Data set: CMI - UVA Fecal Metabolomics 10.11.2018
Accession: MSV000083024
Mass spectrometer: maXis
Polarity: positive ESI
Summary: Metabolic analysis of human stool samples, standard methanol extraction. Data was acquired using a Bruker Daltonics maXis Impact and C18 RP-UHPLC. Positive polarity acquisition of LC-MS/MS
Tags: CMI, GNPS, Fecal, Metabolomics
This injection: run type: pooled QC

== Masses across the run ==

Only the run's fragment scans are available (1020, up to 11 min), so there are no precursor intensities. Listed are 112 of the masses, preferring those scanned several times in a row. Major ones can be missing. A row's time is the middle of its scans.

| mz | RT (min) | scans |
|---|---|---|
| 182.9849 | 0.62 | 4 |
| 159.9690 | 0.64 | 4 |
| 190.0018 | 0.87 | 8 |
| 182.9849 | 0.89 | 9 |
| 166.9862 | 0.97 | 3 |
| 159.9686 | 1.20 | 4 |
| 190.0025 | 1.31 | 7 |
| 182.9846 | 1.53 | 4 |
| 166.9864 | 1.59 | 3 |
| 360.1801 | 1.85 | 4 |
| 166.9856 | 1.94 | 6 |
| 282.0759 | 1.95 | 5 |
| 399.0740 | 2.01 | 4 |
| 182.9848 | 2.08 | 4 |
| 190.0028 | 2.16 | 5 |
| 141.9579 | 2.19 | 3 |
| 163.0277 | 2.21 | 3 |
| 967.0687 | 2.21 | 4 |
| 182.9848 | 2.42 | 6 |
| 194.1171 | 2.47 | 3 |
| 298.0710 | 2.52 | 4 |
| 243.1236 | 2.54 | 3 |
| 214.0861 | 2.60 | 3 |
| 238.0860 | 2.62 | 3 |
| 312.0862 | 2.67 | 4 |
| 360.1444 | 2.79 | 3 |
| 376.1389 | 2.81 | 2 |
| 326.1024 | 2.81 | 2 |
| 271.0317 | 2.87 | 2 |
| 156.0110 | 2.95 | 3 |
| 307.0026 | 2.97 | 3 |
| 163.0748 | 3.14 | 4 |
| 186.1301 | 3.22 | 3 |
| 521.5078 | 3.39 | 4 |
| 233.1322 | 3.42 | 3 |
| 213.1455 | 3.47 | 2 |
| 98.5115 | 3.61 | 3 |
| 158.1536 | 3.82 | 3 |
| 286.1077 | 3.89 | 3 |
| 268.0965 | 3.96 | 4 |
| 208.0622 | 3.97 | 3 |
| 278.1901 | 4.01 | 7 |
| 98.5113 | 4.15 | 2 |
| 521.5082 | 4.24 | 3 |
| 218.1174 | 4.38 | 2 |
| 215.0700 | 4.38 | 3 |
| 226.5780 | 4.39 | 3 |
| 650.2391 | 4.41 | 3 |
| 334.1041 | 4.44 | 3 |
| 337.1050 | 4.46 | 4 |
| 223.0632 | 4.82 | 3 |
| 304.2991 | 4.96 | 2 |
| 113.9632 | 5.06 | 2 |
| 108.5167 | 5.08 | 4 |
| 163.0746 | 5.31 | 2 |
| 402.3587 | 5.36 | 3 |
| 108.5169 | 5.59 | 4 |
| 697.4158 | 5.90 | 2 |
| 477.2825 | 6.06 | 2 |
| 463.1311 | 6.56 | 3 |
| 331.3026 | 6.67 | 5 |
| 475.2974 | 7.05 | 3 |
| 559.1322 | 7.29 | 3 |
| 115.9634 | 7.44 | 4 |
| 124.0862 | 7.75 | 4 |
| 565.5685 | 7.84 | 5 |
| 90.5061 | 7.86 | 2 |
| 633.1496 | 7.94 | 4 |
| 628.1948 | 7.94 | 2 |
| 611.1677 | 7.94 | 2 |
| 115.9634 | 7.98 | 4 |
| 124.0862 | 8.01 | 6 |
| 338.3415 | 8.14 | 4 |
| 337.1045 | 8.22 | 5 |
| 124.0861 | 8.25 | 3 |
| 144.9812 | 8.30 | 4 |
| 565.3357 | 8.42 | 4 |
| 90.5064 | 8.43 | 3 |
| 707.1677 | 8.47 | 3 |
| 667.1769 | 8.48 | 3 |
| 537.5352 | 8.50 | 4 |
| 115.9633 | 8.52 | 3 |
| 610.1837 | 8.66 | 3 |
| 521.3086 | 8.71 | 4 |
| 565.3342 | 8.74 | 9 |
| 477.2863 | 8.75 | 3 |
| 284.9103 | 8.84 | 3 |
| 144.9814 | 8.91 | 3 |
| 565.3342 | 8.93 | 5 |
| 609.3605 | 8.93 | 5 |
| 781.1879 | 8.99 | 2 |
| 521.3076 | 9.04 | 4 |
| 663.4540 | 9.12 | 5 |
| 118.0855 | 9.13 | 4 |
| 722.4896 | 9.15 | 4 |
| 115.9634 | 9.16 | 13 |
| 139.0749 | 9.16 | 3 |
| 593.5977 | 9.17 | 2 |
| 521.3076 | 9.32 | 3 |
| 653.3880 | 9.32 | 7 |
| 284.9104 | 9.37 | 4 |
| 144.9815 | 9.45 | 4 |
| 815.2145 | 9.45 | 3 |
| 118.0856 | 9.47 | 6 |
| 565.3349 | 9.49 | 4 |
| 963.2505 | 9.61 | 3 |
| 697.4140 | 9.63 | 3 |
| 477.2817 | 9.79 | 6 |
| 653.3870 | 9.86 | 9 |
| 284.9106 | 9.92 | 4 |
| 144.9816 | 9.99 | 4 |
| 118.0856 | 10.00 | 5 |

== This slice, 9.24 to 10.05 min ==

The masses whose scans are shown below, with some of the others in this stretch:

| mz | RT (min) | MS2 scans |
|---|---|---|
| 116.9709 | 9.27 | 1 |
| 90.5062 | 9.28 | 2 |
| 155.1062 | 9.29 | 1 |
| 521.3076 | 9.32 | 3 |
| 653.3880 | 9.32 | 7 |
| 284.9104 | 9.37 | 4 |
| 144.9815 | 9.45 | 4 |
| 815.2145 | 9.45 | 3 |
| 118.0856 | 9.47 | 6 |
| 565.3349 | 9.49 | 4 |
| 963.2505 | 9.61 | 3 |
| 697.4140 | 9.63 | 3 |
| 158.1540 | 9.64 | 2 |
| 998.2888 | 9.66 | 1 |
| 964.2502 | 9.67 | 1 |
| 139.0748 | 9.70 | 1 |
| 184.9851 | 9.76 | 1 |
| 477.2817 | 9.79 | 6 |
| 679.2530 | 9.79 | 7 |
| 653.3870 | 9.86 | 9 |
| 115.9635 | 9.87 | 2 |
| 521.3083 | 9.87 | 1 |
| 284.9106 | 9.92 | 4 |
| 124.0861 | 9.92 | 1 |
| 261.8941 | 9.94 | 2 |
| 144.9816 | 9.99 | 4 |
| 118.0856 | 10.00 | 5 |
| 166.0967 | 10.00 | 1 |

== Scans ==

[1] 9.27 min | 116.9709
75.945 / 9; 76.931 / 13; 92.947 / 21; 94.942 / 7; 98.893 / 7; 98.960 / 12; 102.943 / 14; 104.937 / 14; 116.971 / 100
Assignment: Reads as inorganic or metal-containing ion.

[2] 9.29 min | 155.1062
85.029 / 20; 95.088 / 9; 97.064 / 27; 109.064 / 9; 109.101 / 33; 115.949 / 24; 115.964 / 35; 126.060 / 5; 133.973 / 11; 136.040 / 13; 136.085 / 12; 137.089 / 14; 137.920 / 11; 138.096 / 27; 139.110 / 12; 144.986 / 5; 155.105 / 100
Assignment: Losses from the precursor: CH2O2 to 109.101, C2H6O to 109.064. Low-mass fragments fit 109.101 C8H13+, 85.029 C4H5O2+. No confident formula. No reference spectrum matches.

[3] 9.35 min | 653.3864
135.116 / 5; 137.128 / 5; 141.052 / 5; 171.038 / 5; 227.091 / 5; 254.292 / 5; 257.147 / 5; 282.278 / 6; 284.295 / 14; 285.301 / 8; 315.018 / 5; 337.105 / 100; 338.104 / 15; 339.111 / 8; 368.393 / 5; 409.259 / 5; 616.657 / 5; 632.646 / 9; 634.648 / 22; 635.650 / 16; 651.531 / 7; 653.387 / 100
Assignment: Tentative composition C35H57O11+. This scan alone may not settle the call.

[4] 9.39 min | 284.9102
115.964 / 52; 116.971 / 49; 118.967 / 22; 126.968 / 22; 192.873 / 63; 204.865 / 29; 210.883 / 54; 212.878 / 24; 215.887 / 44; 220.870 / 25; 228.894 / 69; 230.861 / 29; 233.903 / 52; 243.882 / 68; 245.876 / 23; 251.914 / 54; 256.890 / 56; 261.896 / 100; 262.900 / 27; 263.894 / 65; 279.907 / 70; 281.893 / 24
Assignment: Reads as inorganic or metal-containing ion. This scan alone may not settle the call.

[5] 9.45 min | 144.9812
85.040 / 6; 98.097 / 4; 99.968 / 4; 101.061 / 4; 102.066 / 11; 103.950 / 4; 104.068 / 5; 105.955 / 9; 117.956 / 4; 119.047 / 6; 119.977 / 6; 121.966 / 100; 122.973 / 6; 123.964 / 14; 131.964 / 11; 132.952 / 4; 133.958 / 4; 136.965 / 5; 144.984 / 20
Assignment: Reads as inorganic or metal-containing ion.

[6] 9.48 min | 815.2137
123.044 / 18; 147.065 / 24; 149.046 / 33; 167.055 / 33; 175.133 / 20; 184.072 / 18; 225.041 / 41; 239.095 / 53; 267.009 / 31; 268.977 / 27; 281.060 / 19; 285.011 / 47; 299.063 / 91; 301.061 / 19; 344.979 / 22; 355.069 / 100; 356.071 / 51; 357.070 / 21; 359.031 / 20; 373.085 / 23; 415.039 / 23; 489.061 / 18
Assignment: Reads as siloxane background ion. This scan alone may not settle the call.

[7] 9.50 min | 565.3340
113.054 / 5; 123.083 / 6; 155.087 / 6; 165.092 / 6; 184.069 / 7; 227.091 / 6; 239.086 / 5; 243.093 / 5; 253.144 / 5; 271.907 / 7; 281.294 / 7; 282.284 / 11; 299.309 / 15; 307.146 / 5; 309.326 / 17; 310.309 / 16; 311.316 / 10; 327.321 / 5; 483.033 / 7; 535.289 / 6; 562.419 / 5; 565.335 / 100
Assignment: Low-mass fragments fit 155.087 C12H11+. No confident formula. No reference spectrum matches.

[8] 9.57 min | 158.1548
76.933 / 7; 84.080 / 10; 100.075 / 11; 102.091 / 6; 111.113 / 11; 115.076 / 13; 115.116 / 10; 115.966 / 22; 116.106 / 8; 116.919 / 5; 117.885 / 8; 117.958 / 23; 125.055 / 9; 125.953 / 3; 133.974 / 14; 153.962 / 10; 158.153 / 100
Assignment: Tentative composition C9H20NO+. This scan alone may not settle the call.

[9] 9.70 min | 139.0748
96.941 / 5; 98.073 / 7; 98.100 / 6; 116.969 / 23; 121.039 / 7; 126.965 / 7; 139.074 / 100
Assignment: Tentative composition C8H11O2+. This scan alone may not settle the call.

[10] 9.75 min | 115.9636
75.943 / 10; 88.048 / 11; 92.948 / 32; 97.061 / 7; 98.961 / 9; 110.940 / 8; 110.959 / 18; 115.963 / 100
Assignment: Reads as inorganic or metal-containing ion. This scan alone may not settle the call.

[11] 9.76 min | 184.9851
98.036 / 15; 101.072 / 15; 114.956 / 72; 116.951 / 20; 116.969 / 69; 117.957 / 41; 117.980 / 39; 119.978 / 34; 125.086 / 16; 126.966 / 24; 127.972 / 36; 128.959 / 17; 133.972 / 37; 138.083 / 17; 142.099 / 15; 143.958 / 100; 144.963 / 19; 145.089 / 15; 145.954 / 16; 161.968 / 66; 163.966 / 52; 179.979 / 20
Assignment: Reads as inorganic or metal-containing ion. This scan alone may not settle the call.

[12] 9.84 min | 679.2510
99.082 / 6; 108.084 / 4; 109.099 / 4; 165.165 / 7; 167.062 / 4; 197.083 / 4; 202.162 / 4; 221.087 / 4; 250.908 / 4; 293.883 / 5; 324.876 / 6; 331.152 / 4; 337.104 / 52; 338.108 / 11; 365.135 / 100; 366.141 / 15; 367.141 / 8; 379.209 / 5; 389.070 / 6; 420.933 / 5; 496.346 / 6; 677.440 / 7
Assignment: Low-mass fragments fit 165.165 C12H21+, 99.082 C6H11O+. No confident formula. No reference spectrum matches.

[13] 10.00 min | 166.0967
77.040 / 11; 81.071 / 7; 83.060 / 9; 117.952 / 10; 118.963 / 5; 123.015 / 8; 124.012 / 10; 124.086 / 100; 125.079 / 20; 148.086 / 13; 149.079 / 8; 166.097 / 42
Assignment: Tentative composition C8H12N3O+. This scan alone may not settle the call.

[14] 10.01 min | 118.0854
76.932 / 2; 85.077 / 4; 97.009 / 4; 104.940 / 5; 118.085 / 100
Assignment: Reads as inorganic or metal-containing ion. This scan alone may not settle the call.

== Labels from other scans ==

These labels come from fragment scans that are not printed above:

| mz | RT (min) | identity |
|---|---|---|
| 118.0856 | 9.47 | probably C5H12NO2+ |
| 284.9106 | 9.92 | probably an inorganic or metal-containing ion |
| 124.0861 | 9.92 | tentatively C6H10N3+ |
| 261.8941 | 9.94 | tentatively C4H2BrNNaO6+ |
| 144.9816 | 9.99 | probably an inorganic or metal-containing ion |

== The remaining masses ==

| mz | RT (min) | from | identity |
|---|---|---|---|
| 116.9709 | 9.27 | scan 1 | probably an inorganic or metal-containing ion |
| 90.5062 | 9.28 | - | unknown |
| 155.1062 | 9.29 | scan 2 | unknown |
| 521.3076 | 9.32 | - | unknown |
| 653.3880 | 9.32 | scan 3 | tentatively C35H57O11+ |
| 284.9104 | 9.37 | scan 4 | probably an inorganic or metal-containing ion |
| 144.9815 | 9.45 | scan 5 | probably an inorganic or metal-containing ion |
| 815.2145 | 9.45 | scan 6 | probably a siloxane background ion |
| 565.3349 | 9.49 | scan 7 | unknown |
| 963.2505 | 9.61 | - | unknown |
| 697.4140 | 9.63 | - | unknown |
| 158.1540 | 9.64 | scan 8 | tentatively C9H20NO+ |
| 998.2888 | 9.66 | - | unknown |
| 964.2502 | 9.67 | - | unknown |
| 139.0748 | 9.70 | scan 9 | tentatively C8H11O2+ |
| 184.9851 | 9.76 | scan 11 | probably an inorganic or metal-containing ion |
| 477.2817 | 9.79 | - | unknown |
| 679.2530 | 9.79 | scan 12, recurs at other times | unknown (perhaps background, or a peak's tail) |
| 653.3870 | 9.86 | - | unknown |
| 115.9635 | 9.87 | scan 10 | probably an inorganic or metal-containing ion |
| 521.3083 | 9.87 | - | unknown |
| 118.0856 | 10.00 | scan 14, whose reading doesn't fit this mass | unknown |
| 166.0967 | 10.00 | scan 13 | tentatively C8H12N3O+ |